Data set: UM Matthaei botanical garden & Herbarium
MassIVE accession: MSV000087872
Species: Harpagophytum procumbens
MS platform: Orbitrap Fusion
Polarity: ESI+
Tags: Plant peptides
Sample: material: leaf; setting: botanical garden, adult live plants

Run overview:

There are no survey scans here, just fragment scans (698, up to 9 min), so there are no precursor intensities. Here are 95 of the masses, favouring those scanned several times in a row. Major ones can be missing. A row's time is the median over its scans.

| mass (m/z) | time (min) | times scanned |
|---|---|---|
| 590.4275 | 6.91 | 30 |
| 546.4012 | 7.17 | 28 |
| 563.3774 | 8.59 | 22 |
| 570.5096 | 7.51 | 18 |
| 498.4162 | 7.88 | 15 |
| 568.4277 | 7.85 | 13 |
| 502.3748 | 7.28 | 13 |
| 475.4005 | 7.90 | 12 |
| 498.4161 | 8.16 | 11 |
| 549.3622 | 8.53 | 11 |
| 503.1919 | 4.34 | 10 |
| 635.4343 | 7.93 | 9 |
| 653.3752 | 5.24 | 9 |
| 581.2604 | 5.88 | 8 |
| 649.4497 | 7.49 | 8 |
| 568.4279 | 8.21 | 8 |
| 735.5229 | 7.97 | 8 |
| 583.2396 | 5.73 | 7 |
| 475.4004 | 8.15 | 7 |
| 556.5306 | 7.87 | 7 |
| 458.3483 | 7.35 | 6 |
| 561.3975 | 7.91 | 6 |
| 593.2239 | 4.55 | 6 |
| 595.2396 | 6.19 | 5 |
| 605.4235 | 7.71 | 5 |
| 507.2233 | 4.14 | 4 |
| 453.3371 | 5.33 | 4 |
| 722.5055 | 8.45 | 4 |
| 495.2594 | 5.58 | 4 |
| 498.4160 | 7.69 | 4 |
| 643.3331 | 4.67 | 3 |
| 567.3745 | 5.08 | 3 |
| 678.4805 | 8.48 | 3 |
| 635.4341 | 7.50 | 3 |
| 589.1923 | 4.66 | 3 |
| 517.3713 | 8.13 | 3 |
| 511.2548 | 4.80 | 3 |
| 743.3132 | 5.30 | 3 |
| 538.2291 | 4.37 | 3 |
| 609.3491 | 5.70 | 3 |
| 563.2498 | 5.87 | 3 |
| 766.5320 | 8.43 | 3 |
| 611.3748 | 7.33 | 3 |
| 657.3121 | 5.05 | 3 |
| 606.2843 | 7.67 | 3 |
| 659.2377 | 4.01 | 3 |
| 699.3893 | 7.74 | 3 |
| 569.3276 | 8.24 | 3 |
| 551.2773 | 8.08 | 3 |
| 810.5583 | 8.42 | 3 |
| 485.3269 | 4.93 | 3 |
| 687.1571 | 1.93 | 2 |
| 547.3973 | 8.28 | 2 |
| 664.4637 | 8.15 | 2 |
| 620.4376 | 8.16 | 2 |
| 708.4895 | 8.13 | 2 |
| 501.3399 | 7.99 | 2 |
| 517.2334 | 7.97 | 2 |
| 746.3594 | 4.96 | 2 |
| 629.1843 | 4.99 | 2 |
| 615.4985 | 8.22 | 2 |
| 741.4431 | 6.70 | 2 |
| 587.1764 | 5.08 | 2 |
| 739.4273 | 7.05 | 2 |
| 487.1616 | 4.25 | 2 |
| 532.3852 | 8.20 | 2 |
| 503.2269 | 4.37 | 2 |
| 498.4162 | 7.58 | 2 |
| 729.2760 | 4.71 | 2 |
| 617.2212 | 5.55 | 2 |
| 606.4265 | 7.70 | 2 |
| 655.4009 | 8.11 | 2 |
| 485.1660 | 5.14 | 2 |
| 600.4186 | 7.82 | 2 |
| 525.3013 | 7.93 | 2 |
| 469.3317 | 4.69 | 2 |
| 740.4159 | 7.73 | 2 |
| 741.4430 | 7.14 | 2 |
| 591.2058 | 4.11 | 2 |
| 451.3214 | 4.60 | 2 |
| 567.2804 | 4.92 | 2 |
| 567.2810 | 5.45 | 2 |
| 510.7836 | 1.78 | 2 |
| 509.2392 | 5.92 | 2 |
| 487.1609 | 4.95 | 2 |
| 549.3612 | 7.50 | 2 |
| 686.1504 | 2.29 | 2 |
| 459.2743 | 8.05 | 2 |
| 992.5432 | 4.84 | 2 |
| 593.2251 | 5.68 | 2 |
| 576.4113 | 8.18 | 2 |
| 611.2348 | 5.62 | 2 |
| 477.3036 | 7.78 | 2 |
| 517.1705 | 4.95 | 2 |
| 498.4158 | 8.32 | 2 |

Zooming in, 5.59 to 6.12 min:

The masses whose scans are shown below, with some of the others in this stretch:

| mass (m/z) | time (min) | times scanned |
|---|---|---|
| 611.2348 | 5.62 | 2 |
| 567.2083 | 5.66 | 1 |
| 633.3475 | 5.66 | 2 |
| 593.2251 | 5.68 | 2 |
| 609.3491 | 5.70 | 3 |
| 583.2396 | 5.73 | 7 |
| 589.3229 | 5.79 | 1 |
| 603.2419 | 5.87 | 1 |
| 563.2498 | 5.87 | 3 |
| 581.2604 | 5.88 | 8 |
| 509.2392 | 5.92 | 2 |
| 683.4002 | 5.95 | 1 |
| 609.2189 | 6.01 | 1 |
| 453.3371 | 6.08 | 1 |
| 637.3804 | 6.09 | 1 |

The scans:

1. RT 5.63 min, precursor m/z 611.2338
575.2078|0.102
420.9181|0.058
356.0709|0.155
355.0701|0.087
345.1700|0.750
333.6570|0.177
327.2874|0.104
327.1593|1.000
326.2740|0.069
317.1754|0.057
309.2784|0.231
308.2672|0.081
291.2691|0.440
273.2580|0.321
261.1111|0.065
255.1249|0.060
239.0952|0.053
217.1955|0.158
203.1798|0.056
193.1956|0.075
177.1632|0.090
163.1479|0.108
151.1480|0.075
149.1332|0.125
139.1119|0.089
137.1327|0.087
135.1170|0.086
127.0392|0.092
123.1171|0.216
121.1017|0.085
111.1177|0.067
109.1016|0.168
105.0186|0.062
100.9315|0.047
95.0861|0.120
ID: Tentative composition C29H39O14+. (p = 0.80).
Assigned peaks:
- m/z 345.1700 C20H25O5+
- m/z 327.1593 C20H23O4+
- m/z 317.1754 C19H25O4+
- m/z 273.2580 C20H33+
- m/z 261.1111 C15H17O4+
- m/z 217.1955 C16H25+
- m/z 203.1798 C15H23+
- m/z 193.1956 C14H25+
- m/z 177.1632 C13H21+
- m/z 163.1479 C12H19+
- m/z 151.1480 C11H19+
- m/z 149.1332 C11H17+
- m/z 139.1119 C9H15O+
- m/z 137.1327 C10H17+
- m/z 135.1170 C10H15+
- m/z 127.0392 C6H7O3+
- m/z 123.1171 C9H15+
- m/z 121.1017 C9H13+
- m/z 111.1177 C8H15+
- m/z 109.1016 C8H13+
- m/z 105.0186 C3H5O4+
- m/z 95.0861 C7H11+

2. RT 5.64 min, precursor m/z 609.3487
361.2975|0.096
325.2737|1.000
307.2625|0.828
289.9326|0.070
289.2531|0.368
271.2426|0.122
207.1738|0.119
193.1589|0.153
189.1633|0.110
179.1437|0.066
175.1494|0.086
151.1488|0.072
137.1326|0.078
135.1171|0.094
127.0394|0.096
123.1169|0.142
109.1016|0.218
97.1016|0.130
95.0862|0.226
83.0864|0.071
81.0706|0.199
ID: Tentative composition C29H53O13+. Another ion of the same compound would help confirm this. (p = 0.50).
Assigned peaks:
- m/z 325.2737 C20H37O3+
- m/z 307.2625 C20H35O2+
- m/z 289.2531 C20H33O+
- m/z 271.2426 C20H31+
- m/z 207.1738 C14H23O+
- m/z 193.1589 C13H21O+
- m/z 189.1633 C14H21+
- m/z 179.1437 C12H19O+
- m/z 151.1488 C11H19+
- m/z 137.1326 C10H17+
- m/z 135.1171 C10H15+
- m/z 127.0394 C6H7O3+
- m/z 123.1169 C9H15+
- m/z 109.1016 C8H13+
- m/z 97.1016 C7H13+
- m/z 95.0862 C7H11+
- m/z 83.0864 C6H11+
- m/z 81.0706 C6H9+

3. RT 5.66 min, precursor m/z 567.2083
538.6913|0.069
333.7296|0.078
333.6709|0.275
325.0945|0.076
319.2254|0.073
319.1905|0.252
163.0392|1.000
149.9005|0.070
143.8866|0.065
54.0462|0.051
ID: Ranked ion formulas (unconfirmed): C27H35O13+, score 0.46.

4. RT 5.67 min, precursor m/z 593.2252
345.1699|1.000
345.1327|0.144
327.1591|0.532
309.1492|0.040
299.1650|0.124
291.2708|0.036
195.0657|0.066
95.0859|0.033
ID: Tentative composition C29H37O13+. Another ion of the same compound would help confirm this. (p = 0.61).
Assigned peaks:
- m/z 345.1699 C20H25O5+
- m/z 345.1327 C19H21O6+
- m/z 327.1591 C20H23O4+
- m/z 299.1650 C19H23O3+
- m/z 195.0657 C10H11O4+

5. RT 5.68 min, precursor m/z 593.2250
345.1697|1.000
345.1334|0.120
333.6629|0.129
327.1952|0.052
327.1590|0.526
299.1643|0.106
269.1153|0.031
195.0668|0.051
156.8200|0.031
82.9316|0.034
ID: Tentative composition C29H37O13+. Another ion of the same compound would help confirm this. (p = 0.50).
Assigned peaks:
- m/z 345.1697 C20H25O5+
- m/z 345.1334 C19H21O6+
- m/z 327.1952 C21H27O3+
- m/z 327.1590 C20H23O4+
- m/z 299.1643 C19H23O3+

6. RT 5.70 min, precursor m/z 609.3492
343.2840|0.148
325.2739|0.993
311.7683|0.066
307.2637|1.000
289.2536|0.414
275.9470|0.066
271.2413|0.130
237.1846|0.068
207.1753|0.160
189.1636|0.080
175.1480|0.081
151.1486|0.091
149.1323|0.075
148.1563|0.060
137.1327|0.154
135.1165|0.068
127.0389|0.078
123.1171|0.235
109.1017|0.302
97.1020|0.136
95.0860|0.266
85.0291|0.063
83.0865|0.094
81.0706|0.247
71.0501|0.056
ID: Ranked ion formulas (unconfirmed): C29H53O13+, score 0.63. The first would be C29H52O13 as [M+H]+. If C29H53O13+: fragment formulas: 343.2840 C20H39O4+, 325.2739 C20H37O3+, 307.2637 C20H35O2+, 289.2536 C20H33O+, 271.2413 C20H31+, 237.1846 C15H25O2+, 207.1753 C14H23O+, 189.1636 C14H21+, 175.1480 C13H19+, 151.1486 C11H19+, 149.1323 C11H17+, 137.1327 C10H17+, 135.1165 C10H15+, 127.0389 C6H7O3+, 123.1171 C9H15+, 109.1017 C8H13+, 97.1020 C7H13+, 95.0860 C7H11+, 85.0291 C4H5O2+, 83.0865 C6H11+, 81.0706 C6H9+, 71.0501 C4H7O+.

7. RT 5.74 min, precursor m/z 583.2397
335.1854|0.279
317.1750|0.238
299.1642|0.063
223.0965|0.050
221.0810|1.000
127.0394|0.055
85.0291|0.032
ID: Ranked ion formulas (unconfirmed): C28H39O13+, score 0.80. The first would be C28H38O13 as [M+H]+. If C28H39O13+: assigned ions: 335.1854 C19H27O5+, 317.1750 C19H25O4+, 299.1642 C19H23O3+, 223.0965 C12H15O4+, 221.0810 C12H13O4+, 127.0394 C6H7O3+.

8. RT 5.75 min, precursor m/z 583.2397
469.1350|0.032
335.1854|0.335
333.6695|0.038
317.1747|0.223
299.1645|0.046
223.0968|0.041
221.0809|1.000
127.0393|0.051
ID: C28H39O13+ fits the precursor's mass; [M+H]+ of C28H38O13. Structure not assigned.
Assigned peaks:
- m/z 335.1854 C19H27O5+
- m/z 317.1747 C19H25O4+
- m/z 299.1645 C19H23O3+
- m/z 223.0968 C12H15O4+
- m/z 221.0809 C12H13O4+
- m/z 127.0393 C6H7O3+

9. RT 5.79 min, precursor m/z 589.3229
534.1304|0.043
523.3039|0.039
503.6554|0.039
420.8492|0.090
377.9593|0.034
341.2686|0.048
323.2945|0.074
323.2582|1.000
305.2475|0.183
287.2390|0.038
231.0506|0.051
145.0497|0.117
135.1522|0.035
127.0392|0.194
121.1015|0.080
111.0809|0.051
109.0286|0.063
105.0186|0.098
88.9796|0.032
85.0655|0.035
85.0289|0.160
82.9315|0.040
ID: Tentative composition C29H49O12+. (p = 0.81).
Assigned peaks:
- m/z 341.2686 C20H37O4+
- m/z 323.2945 C21H39O2+
- m/z 323.2582 C20H35O3+
- m/z 305.2475 C20H33O2+
- m/z 231.0506 C9H11O7+
- m/z 145.0497 C6H9O4+
- m/z 127.0392 C6H7O3+
- m/z 121.1015 C9H13+
- m/z 111.0809 C7H11O+
- m/z 109.0286 C6H5O2+
- m/z 105.0186 C3H5O4+
- m/z 85.0289 C4H5O2+

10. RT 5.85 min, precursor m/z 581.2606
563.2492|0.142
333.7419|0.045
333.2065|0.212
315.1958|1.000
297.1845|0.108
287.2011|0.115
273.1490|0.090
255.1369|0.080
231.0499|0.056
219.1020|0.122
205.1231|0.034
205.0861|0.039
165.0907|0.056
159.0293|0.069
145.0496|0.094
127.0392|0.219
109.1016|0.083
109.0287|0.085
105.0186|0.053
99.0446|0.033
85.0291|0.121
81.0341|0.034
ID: Likely formula C29H40O12 ([M+H]+, ion C29H41O12+). (p = 0.91).
Assigned peaks:
- m/z 563.2492 C29H39O11+ loss of H2O
- m/z 333.2065 C20H29O4+
- m/z 315.1958 C20H27O3+
- m/z 297.1845 C20H25O2+
- m/z 287.2011 C19H27O2+
- m/z 273.1490 C17H21O3+
- m/z 255.1369 C17H19O2+
- m/z 231.0499 C9H11O7+
- m/z 219.1020 C13H15O3+
- m/z 165.0907 C10H13O2+
- m/z 159.0293 C6H7O5+
- m/z 145.0496 C6H9O4+
- m/z 127.0392 C6H7O3+
- m/z 109.1016 C8H13+
- m/z 109.0287 C6H5O2+
- m/z 105.0186 C3H5O4+
- m/z 85.0291 C4H5O2+

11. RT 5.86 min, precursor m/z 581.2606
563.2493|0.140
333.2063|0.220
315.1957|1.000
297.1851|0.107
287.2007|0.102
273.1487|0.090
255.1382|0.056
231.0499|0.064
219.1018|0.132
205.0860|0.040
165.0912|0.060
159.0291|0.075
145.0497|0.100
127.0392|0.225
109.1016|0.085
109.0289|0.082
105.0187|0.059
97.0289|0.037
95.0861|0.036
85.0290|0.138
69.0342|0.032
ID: Likely formula C29H40O12 ([M+H]+, ion C29H41O12+). (p = 0.91).
Assigned peaks:
- m/z 563.2493 C29H39O11+ loss of H2O
- m/z 333.2063 C20H29O4+
- m/z 315.1957 C20H27O3+
- m/z 297.1851 C20H25O2+
- m/z 287.2007 C19H27O2+
- m/z 273.1487 C17H21O3+
- m/z 255.1382 C17H19O2+
- m/z 231.0499 C9H11O7+
- m/z 219.1018 C13H15O3+
- m/z 205.0860 C12H13O3+
- m/z 165.0912 C10H13O2+
- m/z 159.0291 C6H7O5+
- m/z 145.0497 C6H9O4+
- m/z 127.0392 C6H7O3+
- m/z 109.1016 C8H13+
- m/z 109.0289 C6H5O2+
- m/z 105.0187 C3H5O4+
- m/z 85.0290 C4H5O2+

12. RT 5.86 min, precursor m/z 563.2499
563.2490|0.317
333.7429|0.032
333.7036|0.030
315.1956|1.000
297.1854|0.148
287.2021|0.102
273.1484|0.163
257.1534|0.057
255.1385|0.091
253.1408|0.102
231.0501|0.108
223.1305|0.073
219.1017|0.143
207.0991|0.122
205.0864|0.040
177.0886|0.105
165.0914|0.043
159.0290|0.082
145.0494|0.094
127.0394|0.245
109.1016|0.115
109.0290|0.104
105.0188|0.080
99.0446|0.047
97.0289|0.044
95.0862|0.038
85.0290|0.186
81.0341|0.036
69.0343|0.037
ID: Appears at about the same time as scan 10, and the two masses fit one molecule, C29H40O12, as [M+H]+ there and [M+H-H2O]+ here. That would make the ion C29H39O11+.
Assigned peaks:
- m/z 563.2490 precursor
- m/z 315.1956 C20H27O3+
- m/z 297.1854 C20H25O2+
- m/z 287.2021 C19H27O2+
- m/z 273.1484 C17H21O3+
- m/z 257.1534 C17H21O2+
- m/z 255.1385 C17H19O2+
- m/z 231.0501 C9H11O7+
- m/z 219.1017 C13H15O3+
- m/z 165.0914 C10H13O2+
- m/z 159.0290 C6H7O5+
- m/z 145.0494 C6H9O4+
- m/z 127.0394 C6H7O3+
- m/z 109.1016 C8H13+
- m/z 109.0290 C6H5O2+
- m/z 105.0188 C3H5O4+
- m/z 99.0446 C5H7O2+
- m/z 97.0289 C5H5O2+
- m/z 85.0290 C4H5O2+

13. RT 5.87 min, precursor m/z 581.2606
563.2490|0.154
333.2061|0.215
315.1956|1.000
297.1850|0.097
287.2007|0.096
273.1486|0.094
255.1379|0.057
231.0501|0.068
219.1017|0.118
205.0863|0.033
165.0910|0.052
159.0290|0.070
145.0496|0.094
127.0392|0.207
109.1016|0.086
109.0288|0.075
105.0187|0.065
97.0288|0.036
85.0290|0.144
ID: Likely formula C29H40O12 ([M+H]+, ion C29H41O12+). (p = 0.91).
Assigned peaks:
- m/z 563.2490 C29H39O11+ loss of H2O
- m/z 333.2061 C20H29O4+
- m/z 315.1956 C20H27O3+
- m/z 297.1850 C20H25O2+
- m/z 287.2007 C19H27O2+
- m/z 273.1486 C17H21O3+
- m/z 255.1379 C17H19O2+
- m/z 231.0501 C9H11O7+
- m/z 219.1017 C13H15O3+
- m/z 165.0910 C10H13O2+
- m/z 159.0290 C6H7O5+
- m/z 145.0496 C6H9O4+
- m/z 127.0392 C6H7O3+
- m/z 109.1016 C8H13+
- m/z 109.0288 C6H5O2+
- m/z 105.0187 C3H5O4+
- m/z 85.0290 C4H5O2+

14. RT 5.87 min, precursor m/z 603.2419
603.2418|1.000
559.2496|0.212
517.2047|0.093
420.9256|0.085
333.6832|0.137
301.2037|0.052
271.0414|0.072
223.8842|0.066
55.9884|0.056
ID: Elutes with scan 10, and the two masses fit one molecule, C29H40O12, as [M+H]+ there and [M+Na]+ here. The ion is then C29H40NaO12+.
Assigned peaks:
- m/z 603.2418 precursor
- m/z 559.2496 C28H40NaO10+ loss of CO2
- m/z 271.0414 C9H12NaO8+

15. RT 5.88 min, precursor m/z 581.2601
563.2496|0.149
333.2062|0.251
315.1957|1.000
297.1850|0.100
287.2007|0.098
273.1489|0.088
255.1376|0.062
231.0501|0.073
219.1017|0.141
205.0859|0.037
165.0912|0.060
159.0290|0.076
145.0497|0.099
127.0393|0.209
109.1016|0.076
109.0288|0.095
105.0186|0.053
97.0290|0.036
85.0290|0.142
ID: Likely formula C29H40O12 ([M+H]+, ion C29H41O12+). (p = 0.91).
Assigned peaks:
- m/z 563.2496 C29H39O11+ loss of H2O
- m/z 333.2062 C20H29O4+
- m/z 315.1957 C20H27O3+
- m/z 297.1850 C20H25O2+
- m/z 287.2007 C19H27O2+
- m/z 273.1489 C17H21O3+
- m/z 255.1376 C17H19O2+
- m/z 231.0501 C9H11O7+
- m/z 219.1017 C13H15O3+
- m/z 165.0912 C10H13O2+
- m/z 159.0290 C6H7O5+
- m/z 145.0497 C6H9O4+
- m/z 127.0393 C6H7O3+
- m/z 109.1016 C8H13+
- m/z 109.0288 C6H5O2+
- m/z 105.0186 C3H5O4+
- m/z 85.0290 C4H5O2+

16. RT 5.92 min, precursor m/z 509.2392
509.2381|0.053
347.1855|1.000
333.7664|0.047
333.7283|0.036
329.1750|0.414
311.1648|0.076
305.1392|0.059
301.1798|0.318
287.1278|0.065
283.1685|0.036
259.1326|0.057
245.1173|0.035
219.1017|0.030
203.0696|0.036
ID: Tentative composition C26H37O10+. (p = 0.80).
Assigned peaks:
- m/z 509.2381 precursor
- m/z 347.1855 C20H27O5+ loss of C6H10O5
- m/z 329.1750 C20H25O4+ loss of C6H12O6
- m/z 311.1648 C20H23O3+ loss of C6H14O7
- m/z 305.1392 C17H21O5+
- m/z 301.1798 C19H25O3+
- m/z 287.1278 C17H19O4+
- m/z 259.1326 C16H19O3+

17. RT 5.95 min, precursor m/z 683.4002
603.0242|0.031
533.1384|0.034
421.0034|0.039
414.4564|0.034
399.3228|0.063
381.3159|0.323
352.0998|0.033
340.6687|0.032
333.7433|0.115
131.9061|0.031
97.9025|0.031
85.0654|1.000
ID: Likely formula C36H58O12 ([M+H]+, ion C36H59O12+). A better scan would help confirm this. (p = 0.91).
Assigned peaks:
- m/z 381.3159 C27H41O+
- m/z 85.0654 C5H9O+
Candidates for C36H58O12 [M+H]+, with the chance of each:
- 3-O-beta-D-Glucopyranosylplatycodigenin, CC1(C)CCC2(C(=O)O)C(O)CC3(C)C(=CCC4C5(C)CC(O)C(OC6OC(CO)C(O)C(O)C6O)C(CO)(CO)C5CCC43C)C2C1 (14%)
- CC1(C)CCC2(C(=O)OC3OC(CO)C(O)C(O)C3O)CCC3(C)C(=CCC4C5(C)CC(O)C(O)C(CO)(CO)C5CCC43C)C2C1O (4%)
- none of these (82%)

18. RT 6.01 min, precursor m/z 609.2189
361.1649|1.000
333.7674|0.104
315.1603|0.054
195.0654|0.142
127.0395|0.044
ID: Tentative composition C29H37O14+. (p = 0.64).
Assigned peaks:
- m/z 361.1649 C20H25O6+
- m/z 315.1603 C19H23O4+
- m/z 195.0654 C10H11O4+
- m/z 127.0395 C6H7O3+

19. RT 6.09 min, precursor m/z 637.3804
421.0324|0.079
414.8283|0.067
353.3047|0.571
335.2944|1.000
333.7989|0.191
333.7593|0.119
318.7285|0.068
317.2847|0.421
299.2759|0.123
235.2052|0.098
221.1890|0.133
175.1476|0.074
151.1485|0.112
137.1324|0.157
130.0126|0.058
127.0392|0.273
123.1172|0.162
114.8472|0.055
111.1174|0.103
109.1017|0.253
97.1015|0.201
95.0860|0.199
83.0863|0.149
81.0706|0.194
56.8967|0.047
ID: Ranked ion formulas (unconfirmed): C31H57O13+, score 0.56. The first would be C31H56O13 as [M+H]+. If C31H57O13+: fragment formulas: 353.3047 C22H41O3+, 335.2944 C22H39O2+, 317.2847 C22H37O+, 235.2052 C16H27O+, 175.1476 C13H19+, 151.1485 C11H19+, 137.1324 C10H17+, 127.0392 C6H7O3+, 123.1172 C9H15+, 111.1174 C8H15+, 109.1017 C8H13+, 97.1015 C7H13+, 95.0860 C7H11+, 83.0863 C6H11+, 81.0706 C6H9+.

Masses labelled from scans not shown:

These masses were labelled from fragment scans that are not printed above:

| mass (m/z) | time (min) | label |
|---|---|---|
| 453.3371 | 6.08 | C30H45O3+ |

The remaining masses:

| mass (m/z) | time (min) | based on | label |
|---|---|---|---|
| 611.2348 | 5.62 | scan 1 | tentatively C29H39O14+ |
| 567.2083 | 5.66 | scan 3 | unlabelled |
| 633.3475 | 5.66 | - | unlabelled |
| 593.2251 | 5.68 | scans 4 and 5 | tentatively C29H37O13+ |
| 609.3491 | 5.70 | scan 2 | tentatively C29H53O13+ |
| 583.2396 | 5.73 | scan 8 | probably C28H38O13 [M+H]+ |
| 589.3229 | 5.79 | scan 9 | tentatively C29H49O12+ |
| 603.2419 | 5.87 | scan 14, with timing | probably [M+Na]+ of the molecule that gives 581.2604 (C29H40O12) |
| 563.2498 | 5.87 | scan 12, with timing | probably [M+H-H2O]+ of the molecule that gives 581.2604 (C29H40O12) |
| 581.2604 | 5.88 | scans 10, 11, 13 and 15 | probably C29H40O12 [M+H]+ |
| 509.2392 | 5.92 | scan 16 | tentatively C26H37O10+ |
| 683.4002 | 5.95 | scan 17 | probably C36H58O12 [M+H]+ |
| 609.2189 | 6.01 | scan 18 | tentatively C29H37O14+ |
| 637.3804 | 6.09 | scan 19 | unlabelled |

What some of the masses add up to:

- At 5.88 min, 3 masses probably come from one molecule, C29H40O12: 581.2604 [M+H]+, 603.2419 [M+Na]+ and 563.2498 [M+H-H2O]+.